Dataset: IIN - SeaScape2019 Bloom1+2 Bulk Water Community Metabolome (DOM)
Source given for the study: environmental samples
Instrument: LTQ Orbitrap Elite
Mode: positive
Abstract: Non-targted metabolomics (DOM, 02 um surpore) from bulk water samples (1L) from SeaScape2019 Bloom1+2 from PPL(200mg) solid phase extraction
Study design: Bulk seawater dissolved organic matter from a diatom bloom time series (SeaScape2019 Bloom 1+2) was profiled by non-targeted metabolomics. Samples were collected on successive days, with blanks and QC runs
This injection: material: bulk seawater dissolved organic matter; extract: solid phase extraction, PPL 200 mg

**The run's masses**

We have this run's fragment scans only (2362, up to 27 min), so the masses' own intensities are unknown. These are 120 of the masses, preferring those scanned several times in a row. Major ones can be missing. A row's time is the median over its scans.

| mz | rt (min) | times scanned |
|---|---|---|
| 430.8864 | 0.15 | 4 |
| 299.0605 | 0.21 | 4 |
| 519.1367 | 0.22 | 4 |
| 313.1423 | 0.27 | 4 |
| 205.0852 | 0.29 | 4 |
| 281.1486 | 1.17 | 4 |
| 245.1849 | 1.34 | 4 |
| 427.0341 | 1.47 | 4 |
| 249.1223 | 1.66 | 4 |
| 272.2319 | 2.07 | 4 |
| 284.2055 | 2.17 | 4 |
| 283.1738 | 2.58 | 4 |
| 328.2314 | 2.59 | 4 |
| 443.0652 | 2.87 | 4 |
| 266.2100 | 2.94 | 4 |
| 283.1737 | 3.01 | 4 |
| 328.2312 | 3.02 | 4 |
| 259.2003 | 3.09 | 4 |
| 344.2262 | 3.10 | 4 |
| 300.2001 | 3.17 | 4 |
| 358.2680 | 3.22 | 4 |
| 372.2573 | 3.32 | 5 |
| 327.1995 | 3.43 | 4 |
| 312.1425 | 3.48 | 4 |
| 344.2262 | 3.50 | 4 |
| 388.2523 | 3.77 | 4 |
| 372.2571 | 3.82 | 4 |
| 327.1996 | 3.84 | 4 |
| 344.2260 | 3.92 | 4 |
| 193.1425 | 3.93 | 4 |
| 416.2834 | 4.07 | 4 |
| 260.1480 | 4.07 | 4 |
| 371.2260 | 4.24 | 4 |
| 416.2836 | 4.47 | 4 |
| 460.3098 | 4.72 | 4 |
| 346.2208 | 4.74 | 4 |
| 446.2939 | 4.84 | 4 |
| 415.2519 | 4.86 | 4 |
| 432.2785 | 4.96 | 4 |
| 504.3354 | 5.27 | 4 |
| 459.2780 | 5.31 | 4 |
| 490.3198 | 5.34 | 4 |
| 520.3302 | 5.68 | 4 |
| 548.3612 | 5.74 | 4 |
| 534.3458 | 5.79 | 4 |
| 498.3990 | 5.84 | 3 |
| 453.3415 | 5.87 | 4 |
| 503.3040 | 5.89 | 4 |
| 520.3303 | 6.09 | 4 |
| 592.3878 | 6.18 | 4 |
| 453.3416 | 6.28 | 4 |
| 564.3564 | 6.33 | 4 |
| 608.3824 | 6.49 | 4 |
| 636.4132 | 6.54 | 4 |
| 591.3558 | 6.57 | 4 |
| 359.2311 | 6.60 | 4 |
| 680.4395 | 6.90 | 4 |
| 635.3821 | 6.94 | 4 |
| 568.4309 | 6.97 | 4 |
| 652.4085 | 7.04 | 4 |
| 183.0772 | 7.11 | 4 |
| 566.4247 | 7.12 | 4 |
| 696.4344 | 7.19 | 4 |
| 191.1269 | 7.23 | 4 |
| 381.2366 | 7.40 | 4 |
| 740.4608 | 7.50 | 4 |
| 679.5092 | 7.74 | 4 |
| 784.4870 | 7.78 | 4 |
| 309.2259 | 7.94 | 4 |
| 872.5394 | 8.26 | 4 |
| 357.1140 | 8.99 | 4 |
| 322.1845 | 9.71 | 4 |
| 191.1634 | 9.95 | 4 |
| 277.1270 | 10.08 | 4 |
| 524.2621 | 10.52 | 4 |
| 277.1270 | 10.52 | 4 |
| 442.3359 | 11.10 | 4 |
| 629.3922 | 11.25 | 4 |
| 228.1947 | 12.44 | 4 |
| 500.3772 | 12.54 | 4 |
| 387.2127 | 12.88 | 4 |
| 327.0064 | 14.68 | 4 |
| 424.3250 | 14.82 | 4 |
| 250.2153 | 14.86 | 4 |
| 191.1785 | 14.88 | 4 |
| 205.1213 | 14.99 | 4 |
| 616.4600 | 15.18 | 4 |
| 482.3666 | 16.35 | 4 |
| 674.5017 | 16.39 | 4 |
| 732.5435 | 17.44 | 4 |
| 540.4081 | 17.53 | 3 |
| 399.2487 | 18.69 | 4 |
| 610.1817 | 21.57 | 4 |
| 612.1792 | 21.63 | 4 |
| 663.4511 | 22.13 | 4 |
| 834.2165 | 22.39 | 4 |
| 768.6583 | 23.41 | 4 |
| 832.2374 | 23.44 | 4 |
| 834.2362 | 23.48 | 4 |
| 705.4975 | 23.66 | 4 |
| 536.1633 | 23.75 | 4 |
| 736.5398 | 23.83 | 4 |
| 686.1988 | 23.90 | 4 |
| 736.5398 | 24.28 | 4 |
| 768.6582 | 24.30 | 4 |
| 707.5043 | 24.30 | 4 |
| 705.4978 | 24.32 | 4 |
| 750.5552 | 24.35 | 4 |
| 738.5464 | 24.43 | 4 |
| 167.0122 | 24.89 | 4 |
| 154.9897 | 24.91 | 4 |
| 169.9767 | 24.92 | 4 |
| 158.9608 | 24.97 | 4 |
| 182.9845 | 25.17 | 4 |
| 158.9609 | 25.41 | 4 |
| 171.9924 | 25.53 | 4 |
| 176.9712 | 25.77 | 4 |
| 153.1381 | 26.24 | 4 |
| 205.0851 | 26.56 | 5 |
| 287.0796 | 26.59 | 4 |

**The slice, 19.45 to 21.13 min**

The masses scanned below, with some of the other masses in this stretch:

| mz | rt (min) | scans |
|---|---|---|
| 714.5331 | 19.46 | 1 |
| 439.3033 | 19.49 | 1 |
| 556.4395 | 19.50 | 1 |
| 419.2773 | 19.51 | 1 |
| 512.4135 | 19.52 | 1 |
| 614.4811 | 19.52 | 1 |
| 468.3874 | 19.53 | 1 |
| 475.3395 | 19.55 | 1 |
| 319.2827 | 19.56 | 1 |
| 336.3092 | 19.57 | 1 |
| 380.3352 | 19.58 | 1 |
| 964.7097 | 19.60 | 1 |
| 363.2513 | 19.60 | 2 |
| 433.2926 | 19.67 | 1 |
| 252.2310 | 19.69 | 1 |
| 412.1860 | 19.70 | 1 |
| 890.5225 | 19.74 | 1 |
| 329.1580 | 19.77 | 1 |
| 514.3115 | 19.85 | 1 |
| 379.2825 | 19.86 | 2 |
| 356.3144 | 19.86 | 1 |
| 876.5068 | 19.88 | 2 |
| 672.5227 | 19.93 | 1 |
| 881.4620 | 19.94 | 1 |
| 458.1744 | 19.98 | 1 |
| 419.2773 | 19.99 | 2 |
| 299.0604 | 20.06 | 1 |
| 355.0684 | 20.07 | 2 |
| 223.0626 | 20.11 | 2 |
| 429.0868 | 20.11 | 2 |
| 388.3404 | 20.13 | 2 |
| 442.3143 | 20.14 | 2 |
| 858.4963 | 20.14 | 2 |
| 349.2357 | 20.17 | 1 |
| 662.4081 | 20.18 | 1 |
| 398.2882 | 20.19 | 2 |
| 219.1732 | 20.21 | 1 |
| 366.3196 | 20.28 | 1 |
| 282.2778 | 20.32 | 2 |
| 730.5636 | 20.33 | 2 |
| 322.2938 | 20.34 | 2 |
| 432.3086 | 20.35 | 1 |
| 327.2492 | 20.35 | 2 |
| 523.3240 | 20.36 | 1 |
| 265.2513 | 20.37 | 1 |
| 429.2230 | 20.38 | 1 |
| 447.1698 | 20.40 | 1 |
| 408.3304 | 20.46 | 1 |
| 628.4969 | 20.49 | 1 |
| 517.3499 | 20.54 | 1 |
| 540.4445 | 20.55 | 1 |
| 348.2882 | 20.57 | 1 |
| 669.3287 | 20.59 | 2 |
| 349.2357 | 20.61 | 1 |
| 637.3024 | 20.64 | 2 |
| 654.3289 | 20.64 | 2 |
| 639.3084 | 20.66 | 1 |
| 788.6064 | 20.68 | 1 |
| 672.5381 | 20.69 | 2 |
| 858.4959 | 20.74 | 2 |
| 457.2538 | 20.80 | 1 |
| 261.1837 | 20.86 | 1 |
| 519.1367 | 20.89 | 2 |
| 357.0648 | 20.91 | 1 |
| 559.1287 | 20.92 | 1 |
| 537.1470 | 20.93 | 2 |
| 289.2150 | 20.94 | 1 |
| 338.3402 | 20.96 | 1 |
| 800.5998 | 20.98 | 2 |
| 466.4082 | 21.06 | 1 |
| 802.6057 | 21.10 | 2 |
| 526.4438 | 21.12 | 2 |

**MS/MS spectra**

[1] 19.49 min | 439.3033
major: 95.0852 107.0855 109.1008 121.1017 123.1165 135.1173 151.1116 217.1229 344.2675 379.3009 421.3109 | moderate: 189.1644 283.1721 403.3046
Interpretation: Ion formula probably C25H43O6+.

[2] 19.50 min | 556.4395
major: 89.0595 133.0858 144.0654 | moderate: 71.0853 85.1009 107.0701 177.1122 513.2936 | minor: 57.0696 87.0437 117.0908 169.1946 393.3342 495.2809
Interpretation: The ion is C28H62NO9+. Estimated probability 1.00.
Peaks:
  393.3342: C25H45O3+
  177.1122: C8H17O4+
  169.1946: C12H25+
  133.0858: C6H13O3+
  117.0908: C6H13O2+
  107.0701: C4H11O3+
  89.0595: C4H9O2+
  87.0437: C4H7O2+
  85.1009: C6H13+
  71.0853: C5H11+
  57.0696: C4H9+

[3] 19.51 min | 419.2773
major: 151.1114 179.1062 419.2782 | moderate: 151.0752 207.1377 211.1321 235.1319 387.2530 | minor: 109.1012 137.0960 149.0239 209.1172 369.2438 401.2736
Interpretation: The ion is C25H39O5+. Estimated probability 0.99.
Peaks:
  419.2782: precursor
  387.2530: C24H35O4+ loss of CH4O
  235.1319: C14H19O3+ loss of C11H20O2
  211.1321: C12H19O3+
  209.1172: C12H17O3+
  207.1377: C13H19O2+
  179.1062: C11H15O2+
  151.1114: C10H15O+
  151.0752: C9H11O2+
  149.0239: C8H5O3+
  137.0960: C9H13O+
  109.1012: C8H13+

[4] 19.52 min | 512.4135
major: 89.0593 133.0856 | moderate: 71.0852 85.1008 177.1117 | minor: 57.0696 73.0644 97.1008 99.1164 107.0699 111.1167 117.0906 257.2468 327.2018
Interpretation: [M+NH4]+ of C26H54O8; a weak lead is Dodecylheptaglycol, CCCCCCCCCCCCOCCOCCOCCOCCOCCOCCOCCO or something close to it. Estimated probability 0.69.
Peaks:
  177.1117: C8H17O4+
  133.0856: C6H13O3+
  117.0906: C6H13O2+
  111.1167: C8H15+
  107.0699: C4H11O3+
  97.1008: C7H13+
  89.0593: C4H9O2+
  85.1008: C6H13+
  73.0644: C4H9O+
  71.0852: C5H11+
  57.0696: C4H9+

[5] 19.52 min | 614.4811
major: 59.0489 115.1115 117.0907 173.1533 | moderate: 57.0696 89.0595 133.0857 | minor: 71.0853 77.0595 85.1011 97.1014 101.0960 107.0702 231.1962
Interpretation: Likely formula C31H64O10 ([M+NH4]+, ion C31H68NO10+). Estimated probability 0.92. Class: Organooxygen compounds.
Chance of each structure for C31H64O10 [M+NH4]+:
  CCCCOCC(C)OCC(C)OCC(C)OCC(C)OCC(C)OCC(C)OCC(C)OCC(C)OCC(C)O: 0.46
  CCCCOC(C)COC(C)COC(C)COC(C)COC(C)COC(C)COC(C)COC(C)COC(C)CO: 0.09
  none of these: 0.45
Peaks:
  173.1533: C10H21O2+
  133.0857: C6H13O3+
  117.0907: C6H13O2+
  115.1115: C7H15O+
  101.0960: C6H13O+
  97.1014: C7H13+
  89.0595: C4H9O2+
  85.1011: C6H13+
  77.0595: C3H9O2+
  71.0853: C5H11+
  59.0489: C3H7O+
  57.0696: C4H9+

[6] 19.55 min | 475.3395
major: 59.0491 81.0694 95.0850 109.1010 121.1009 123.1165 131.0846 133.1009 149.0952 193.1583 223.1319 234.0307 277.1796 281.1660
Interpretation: Ion formula probably C29H47O5+. Estimated probability 0.80.
Peaks:
  277.1796: C17H25O3+ loss of C12H22O2
  223.1319: C13H19O3+
  193.1583: C13H21O+
  149.0952: C10H13O+
  133.1009: C10H13+
  131.0846: C10H11+
  123.1165: C9H15+
  121.1009: C9H13+
  109.1010: C8H13+
  95.0850: C7H11+
  81.0694: C6H9+
  59.0491: C3H7O+

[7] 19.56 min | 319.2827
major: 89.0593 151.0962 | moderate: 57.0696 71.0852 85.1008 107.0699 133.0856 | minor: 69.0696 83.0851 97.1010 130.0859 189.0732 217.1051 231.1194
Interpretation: Triethylene Glycol Monododecyl Ether, C18H38O4, [M+H]+, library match (level 2). SMILES CCCCCCCCCCCCOCCOCCOCCO Chain, branch and double-bond positions are not determined.
Peaks:
  151.0962: C6H15O4+ loss of C12H24
  107.0699: C4H11O3+
  97.1010: C7H13+
  85.1008: C6H13+
  71.0852: C5H11+
  57.0696: C4H9+

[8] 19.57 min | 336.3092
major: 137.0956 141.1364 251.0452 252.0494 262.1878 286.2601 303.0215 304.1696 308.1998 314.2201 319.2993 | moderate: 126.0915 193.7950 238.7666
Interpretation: The ion is C18H42NO4+. Another ion of the same compound would help confirm this.

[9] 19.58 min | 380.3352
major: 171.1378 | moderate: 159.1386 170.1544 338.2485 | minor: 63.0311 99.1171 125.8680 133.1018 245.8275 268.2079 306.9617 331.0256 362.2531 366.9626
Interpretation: Ion formula probably C20H46NO5+. Another ion of the same compound would help confirm this. Estimated probability 0.64.
Peaks:
  171.1378: C10H19O2+
  170.1544: C10H20NO+
  159.1386: C9H19O2+
  133.1018: C10H13+
  99.1171: C7H15+

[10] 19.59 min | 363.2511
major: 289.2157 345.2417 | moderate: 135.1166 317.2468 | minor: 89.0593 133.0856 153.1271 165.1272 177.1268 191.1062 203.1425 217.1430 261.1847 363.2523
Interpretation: The ion is C22H35O4+. Estimated probability 0.99.
Peaks:
  363.2523: precursor
  345.2417: C22H33O3+ loss of H2O
  317.2468: C21H33O2+ loss of CH2O2
  289.2157: C19H29O2+ loss of C3H6O2
  217.1430: C11H21O4+ loss of C11H14
  203.1425: C14H19O+ loss of C8H16O3
  191.1062: C12H15O2+ loss of C10H20O2
  153.1271: C10H17O+
  135.1166: C10H15+

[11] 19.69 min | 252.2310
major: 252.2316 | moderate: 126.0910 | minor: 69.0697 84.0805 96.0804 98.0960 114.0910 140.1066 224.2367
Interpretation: The ion is C16H30NO+. Estimated probability 0.98.
Chance of each structure:
  CCCCCC=CCCCNCCCCCC(=O)O as [M+H-H2O]+ (in silico): 0.06
  1-[(E)-dec-1-enyl]azepan-2-one, CCCCCCCCC=CN1CCCCCC1=O as [M+H]+: 0.05
  none of these: 0.89
Peaks:
  252.2316: precursor
  224.2367: C15H30N+ loss of CO
  126.0910: C7H12NO+ loss of C9H18
  114.0910: C6H12NO+ loss of C10H18
  98.0960: C6H12N+ loss of C10H18O
  96.0804: C6H10N+ loss of C10H20O

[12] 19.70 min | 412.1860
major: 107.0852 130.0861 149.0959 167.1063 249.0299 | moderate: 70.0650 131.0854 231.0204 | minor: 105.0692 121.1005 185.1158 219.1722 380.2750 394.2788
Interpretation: Fragments with one fitting formula: 167.1063 C10H15O2+, 149.0959 C10H13O+, 131.0854 C10H11+, 130.0861 C6H12NO2+, 121.1005 C9H13+, 107.0852 C8H11+, 105.0692 C8H9+, 70.0650 C4H8N+.

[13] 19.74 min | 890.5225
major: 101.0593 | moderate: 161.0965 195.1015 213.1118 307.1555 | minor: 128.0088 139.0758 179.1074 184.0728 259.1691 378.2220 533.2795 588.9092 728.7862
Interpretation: Ion formula probably C48H76NO14+. Estimated probability 0.54.
Peaks:
  533.2795: C22H45O14+
  378.2220: C28H28N+
  307.1555: C20H21NO2+•
  259.1691: C17H23O2+
  213.1118: C11H17O4+
  195.1015: C11H15O3+
  161.0965: C11H13O+
  139.0758: C8H11O2+
  101.0593: C5H9O2+

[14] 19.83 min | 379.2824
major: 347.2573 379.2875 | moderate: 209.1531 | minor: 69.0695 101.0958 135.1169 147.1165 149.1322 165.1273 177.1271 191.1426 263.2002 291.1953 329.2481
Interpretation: The ion is C23H39O4+. Estimated probability 0.99.
Peaks:
  379.2875: precursor
  347.2573: C22H35O3+ loss of CH4O
  291.1953: C18H27O3+ loss of C5H12O
  263.2002: C17H27O2+ loss of C6H12O2
  209.1531: C13H21O2+ loss of C10H18O2
  177.1271: C12H17O+
  101.0958: C6H13O+

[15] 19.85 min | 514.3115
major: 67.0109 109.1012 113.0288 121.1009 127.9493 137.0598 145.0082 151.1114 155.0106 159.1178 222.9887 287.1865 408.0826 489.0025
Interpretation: Ion formula probably C28H45NNaO6+. Estimated probability 0.63.
Peaks:
  287.1865: C18H25NO2+•
  151.1114: C10H15O+
  137.0598: C8H9O2+
  121.1009: C9H13+
  109.1012: C8H13+

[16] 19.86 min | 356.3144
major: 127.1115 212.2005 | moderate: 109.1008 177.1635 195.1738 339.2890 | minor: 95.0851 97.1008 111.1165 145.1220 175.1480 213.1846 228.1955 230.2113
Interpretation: The ion is C21H42NO3+. Estimated probability 0.94.
Peaks:
  339.2890: C21H39O3+ loss of NH3
  230.2113: C13H28NO2+ loss of C8H14O
  228.1955: C13H26NO2+ loss of C8H16O
  213.1846: C13H25O2+ loss of C8H17NO
  212.2005: C13H26NO+ loss of C8H16O2
  195.1738: C13H23O+ loss of C8H19NO2
  177.1635: C13H21+
  175.1480: C13H19+
  145.1220: C8H17O2+
  127.1115: C8H15O+
  111.1165: C8H15+
  109.1008: C8H13+
  97.1008: C7H13+
  95.0851: C7H11+

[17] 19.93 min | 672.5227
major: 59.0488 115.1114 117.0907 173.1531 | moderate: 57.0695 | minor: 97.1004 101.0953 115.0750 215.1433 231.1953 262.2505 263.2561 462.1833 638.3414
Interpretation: Likely formula C34H70O11 ([M+NH4]+, ion C34H74NO11+). Estimated probability 0.95.
Chance of each structure for C34H70O11 [M+NH4]+:
  CCCCOC(C)COC(C)COC(C)COC(C)COC(C)COC(C)COC(C)COC(C)COC(C)COC(C)CO: 0.20
  CCCCOCC(C)OCC(C)OCC(C)OCC(C)OCC(C)OCC(C)OCC(C)OCC(C)OCC(C)OCC(C)O (in silico): 0.18
  none of these: 0.62
Peaks:
  173.1531: C10H21O2+
  117.0907: C6H13O2+
  115.1114: C7H15O+
  101.0953: C6H13O+
  59.0488: C3H7O+
  57.0695: C4H9+

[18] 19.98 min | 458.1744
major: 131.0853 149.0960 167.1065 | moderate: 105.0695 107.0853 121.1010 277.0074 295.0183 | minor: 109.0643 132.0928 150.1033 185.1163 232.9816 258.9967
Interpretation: Fragments with one fitting formula: 167.1065 C10H15O2+, 149.0960 C10H13O+, 131.0853 C10H11+, 121.1010 C9H13+, 109.0643 C7H9O+, 107.0853 C8H11+, 105.0695 C8H9+.

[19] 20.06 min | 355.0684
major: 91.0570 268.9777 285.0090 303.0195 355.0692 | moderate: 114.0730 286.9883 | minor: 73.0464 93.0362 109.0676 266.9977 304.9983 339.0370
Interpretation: Likely siloxane background ion. This scan alone may not settle the call. Estimated probability 0.93.

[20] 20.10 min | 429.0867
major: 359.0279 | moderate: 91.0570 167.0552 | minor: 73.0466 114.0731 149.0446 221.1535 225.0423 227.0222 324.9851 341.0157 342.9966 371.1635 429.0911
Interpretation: Likely siloxane background ion. Estimated probability 0.95.

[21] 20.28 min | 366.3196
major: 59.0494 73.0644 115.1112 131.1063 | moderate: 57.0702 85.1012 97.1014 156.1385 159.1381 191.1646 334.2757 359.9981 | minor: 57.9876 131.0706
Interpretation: Ion formula probably C19H44NO5+. Estimated probability 0.67.
Peaks:
  191.1646: C10H23O3+ loss of C9H21NO2
  159.1381: C9H19O2+
  156.1385: C9H18NO+
  131.1063: C7H15O2+
  131.0706: C6H11O3+
  115.1112: C7H15O+
  97.1014: C7H13+
  85.1012: C6H13+
  73.0644: C4H9O+
  59.0494: C3H7O+
  57.0702: C4H9+

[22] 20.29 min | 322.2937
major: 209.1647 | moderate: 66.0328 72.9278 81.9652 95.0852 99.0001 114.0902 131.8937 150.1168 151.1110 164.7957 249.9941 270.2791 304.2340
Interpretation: Fragments with one fitting formula: 95.0852 C7H11+.

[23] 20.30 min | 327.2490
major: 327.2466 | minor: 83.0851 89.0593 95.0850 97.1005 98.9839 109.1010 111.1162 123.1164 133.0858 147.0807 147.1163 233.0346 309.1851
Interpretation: Fragments with one fitting formula: 133.0858 C6H13O3+, 123.1164 C9H15+, 111.1162 C8H15+, 109.1010 C8H13+, 97.1005 C7H13+, 95.0850 C7H11+, 89.0593 C4H9O2+, 83.0851 C6H11+.

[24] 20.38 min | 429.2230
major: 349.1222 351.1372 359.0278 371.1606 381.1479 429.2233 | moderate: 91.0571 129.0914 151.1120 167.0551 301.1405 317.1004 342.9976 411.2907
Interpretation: Likely metal adduct ion. Estimated probability 0.53.

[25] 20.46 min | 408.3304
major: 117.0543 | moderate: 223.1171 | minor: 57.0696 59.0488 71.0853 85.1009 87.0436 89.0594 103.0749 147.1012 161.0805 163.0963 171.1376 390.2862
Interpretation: [M+NH4]+ of C21H42O6; probably methyl 2-[2-[2-(2-dodecoxyethoxy)ethoxy]ethoxy]acetate, CCCCCCCCCCCCOCCOCCOCCOCC(=O)OC or a near isomer. Estimated probability 0.72.
Peaks:
  223.1171: C9H19O6+ loss of C12H27N
  171.1376: C10H19O2+
  163.0963: C7H15O4+
  117.0543: C5H9O3+
  85.1009: C6H13+
  71.0853: C5H11+

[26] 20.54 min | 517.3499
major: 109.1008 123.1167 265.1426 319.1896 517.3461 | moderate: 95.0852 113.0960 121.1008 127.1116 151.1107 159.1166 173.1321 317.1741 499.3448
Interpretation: Formula candidates: C31H49O6+ 0.78. Under C31H49O6+: fragments: 319.1896 C19H27O4+, 317.1741 C19H25O4+, 265.1426 C15H21O4+, 173.1321 C13H17+, 159.1166 C12H15+, 151.1107 C10H15O+, 127.1116 C8H15O+, 123.1167 C9H15+, 121.1008 C9H13+, 113.0960 C7H13O+, 109.1008 C8H13+, 95.0852 C7H11+.

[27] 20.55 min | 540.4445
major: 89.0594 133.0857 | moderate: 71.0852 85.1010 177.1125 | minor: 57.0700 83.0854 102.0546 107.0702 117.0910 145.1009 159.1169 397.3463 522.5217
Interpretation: [M+NH4]+ of C28H58O8; a weak lead is CCCCCCCCCCCCCCOCCOCCOCCOCCOCCOCCOCCO or something close to it. Estimated probability 0.51.
Peaks:
  159.1169: C12H15+
  145.1009: C11H13+
  117.0910: C6H13O2+
  107.0702: C4H11O3+
  85.1010: C6H13+
  83.0854: C6H11+
  71.0852: C5H11+
  57.0700: C4H9+

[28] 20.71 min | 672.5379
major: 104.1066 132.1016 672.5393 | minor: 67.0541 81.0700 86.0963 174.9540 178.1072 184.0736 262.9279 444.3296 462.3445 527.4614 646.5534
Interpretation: Likely formula C38H73NO8 ([M+H]+, ion C38H74NO8+). Estimated probability 0.99.
Peaks:
  672.5393: precursor
  444.3296: C24H46NO6+
  178.1072: C7H16NO4+
  132.1016: C6H14NO2+
  104.1066: C5H14NO+

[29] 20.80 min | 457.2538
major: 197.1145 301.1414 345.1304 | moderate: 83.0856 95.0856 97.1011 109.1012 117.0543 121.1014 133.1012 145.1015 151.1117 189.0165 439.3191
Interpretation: Fragments with one fitting formula: 151.1117 C10H15O+, 133.1012 C10H13+, 121.1014 C9H13+, 117.0543 C5H9O3+, 109.1012 C8H13+, 97.1011 C7H13+, 95.0856 C7H11+, 83.0856 C6H11+.

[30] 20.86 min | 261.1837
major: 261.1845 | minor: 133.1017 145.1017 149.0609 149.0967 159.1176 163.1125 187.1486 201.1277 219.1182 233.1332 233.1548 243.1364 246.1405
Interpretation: Ion formula probably C17H25O2+.

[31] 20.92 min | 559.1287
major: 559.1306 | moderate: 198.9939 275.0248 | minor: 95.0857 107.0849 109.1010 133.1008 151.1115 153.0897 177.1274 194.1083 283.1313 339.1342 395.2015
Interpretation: Fragments with one fitting formula: 151.1115 C10H15O+, 133.1008 C10H13+, 109.1010 C8H13+, 107.0849 C8H11+, 95.0857 C7H11+.

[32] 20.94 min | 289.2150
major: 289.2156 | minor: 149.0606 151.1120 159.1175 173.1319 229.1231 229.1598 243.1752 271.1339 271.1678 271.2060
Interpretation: Ion formula probably C19H29O2+.

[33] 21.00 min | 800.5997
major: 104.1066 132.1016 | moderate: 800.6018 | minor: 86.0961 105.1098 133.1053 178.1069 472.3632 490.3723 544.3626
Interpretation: Ion formula probably C48H82NO8+.
Peaks:
  800.6018: precursor
  178.1069: C7H16NO4+
  132.1016: C6H14NO2+
  104.1066: C5H14NO+
  86.0961: C5H12N+

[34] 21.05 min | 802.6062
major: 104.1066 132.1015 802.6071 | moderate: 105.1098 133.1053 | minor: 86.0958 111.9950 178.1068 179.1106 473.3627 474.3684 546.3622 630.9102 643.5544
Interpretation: Ion formula probably C48H82NO8+.

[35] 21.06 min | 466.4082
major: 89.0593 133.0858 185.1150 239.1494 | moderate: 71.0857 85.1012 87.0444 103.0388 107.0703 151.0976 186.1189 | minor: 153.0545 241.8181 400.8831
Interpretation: Likely formula C25H52O6 ([M+NH4]+, ion C25H56NO6+). Estimated probability 0.93. Class: Organooxygen compounds. This scan alone may not settle the call.
Chance of each structure for C25H52O6 [M+NH4]+:
  CCCCCCCCCCCCCCCOCCOCCOCCOCCOCCO: 0.48
  none of these: 0.52
Peaks:
  239.1494: C10H23O6+
  107.0703: C4H11O3+
  103.0388: C4H7O3+
  87.0444: C4H7O2+
  85.1012: C6H13+
  71.0857: C5H11+

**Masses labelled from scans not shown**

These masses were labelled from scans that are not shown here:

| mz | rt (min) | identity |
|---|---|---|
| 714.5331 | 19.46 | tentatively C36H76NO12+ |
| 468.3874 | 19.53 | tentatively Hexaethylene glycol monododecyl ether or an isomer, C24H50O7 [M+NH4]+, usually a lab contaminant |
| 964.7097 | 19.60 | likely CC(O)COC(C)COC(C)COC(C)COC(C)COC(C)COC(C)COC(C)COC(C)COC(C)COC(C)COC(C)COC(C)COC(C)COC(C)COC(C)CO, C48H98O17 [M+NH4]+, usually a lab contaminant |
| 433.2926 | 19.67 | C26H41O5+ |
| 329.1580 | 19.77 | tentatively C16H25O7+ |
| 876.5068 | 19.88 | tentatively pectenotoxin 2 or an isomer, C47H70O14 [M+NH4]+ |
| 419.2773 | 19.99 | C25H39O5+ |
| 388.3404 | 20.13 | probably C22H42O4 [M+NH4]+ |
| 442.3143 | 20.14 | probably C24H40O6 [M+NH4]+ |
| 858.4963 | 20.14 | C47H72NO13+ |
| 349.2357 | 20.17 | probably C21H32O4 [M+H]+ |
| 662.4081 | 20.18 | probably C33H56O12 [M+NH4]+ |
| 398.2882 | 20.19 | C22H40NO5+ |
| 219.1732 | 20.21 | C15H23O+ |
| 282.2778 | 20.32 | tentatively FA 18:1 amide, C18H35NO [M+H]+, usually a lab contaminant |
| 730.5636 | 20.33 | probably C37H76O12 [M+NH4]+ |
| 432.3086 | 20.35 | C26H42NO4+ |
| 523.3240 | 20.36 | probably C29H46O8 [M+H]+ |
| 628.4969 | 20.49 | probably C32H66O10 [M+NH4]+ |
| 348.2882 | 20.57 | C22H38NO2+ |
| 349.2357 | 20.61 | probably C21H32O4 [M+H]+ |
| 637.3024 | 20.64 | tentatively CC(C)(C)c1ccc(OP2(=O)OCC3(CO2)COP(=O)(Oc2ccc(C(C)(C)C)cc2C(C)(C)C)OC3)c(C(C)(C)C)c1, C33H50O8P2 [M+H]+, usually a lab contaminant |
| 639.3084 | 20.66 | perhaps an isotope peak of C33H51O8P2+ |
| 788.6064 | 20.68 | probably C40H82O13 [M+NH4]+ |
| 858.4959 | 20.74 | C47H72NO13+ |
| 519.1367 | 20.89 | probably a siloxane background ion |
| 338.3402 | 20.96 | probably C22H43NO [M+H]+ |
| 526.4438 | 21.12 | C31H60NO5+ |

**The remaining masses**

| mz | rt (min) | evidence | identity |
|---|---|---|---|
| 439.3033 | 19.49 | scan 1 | tentatively C25H43O6+ |
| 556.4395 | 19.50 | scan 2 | C28H62NO9+ |
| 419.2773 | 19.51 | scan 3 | C25H39O5+ |
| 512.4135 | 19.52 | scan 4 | tentatively Dodecylheptaglycol or an isomer, C26H54O8 [M+NH4]+, usually a lab contaminant |
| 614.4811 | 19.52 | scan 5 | probably C31H64O10 [M+NH4]+ |
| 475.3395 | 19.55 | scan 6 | tentatively C29H47O5+ |
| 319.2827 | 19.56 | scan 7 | putatively Triethylene Glycol Monododecyl Ether or an isomer, C18H38O4 [M+H]+, usually a lab contaminant |
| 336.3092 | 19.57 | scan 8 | probably C18H42NO4+ |
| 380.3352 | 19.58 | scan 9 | tentatively C20H46NO5+ |
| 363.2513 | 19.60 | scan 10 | C22H35O4+ |
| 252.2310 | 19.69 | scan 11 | C16H30NO+ |
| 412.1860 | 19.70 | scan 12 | unknown |
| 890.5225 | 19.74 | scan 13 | tentatively C48H76NO14+ |
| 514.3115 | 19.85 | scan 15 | tentatively C28H45NNaO6+ |
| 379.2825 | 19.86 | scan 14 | C23H39O4+ |
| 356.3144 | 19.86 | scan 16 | C21H42NO3+ |
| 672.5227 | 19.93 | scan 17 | probably C34H70O11 [M+NH4]+ |
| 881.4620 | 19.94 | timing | probably [M+Na]+ of the molecule that gives 876.5068 (tentatively pectenotoxin 2 or an isomer) |
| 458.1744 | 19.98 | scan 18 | unknown |
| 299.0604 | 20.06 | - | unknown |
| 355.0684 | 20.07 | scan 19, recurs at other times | probably a siloxane background ion (perhaps background, or a peak's tail) |
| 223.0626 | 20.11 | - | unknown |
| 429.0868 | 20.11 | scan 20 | probably a siloxane background ion |
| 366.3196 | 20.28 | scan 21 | tentatively C19H44NO5+ |
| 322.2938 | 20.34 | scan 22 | unknown |
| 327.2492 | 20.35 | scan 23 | unknown |
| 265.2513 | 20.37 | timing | probably [M+H-NH3]+ of the molecule that gives 282.2778 (tentatively FA 18:1 amide), usually a lab contaminant |
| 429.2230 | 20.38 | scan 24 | probably a metal adduct ion |
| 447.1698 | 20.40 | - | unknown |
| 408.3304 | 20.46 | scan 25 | likely methyl 2-[2-[2-(2-dodecoxyethoxy)ethoxy]ethoxy]acetate or an isomer, C21H42O6 [M+NH4]+, usually a lab contaminant |
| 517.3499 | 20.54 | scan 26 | unknown |
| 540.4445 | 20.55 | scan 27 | tentatively CCCCCCCCCCCCCCOCCOCCOCCOCCOCCOCCOCCO or an isomer, C28H58O8 [M+NH4]+, usually a lab contaminant |
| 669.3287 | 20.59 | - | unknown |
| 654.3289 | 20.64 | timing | probably [M+NH4]+ of the molecule that gives 637.3024 (C33H50O8P2), usually a lab contaminant |
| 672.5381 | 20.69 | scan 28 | probably C38H73NO8 [M+H]+ |
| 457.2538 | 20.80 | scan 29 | unknown |
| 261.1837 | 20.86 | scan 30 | tentatively C17H25O2+ |
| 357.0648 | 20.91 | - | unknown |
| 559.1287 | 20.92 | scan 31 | unknown |
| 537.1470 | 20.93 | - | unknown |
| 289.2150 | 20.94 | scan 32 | tentatively C19H29O2+ |
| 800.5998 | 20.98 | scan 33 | tentatively C48H82NO8+ |
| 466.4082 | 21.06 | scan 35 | probably C25H52O6 [M+NH4]+ |
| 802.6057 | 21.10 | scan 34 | perhaps an isotope peak of C48H82NO8+ |

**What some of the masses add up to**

- At 19.88 min, 2 masses probably come from one molecule, tentatively pectenotoxin 2 or an isomer (C47H70O14): 876.5068 [M+NH4]+ and 881.4620 [M+Na]+.
- At 20.32 min, 2 masses probably come from one molecule, tentatively FA 18:1 amide (C18H35NO), usually a lab contaminant: 282.2778 [M+H]+ and 265.2513 [M+H-NH3]+.
- At 20.64 min, 2 masses probably come from one molecule, tentatively CC(C)(C)c1ccc(OP2(=O)OCC3(CO2)COP(=O)(Oc2ccc(C(C)(C)C)cc2C(C)(C)C)OC3)c(C(C)(C)C)c1 (C33H50O8P2), usually a lab contaminant: 637.3024 [M+H]+ and 654.3289 [M+NH4]+.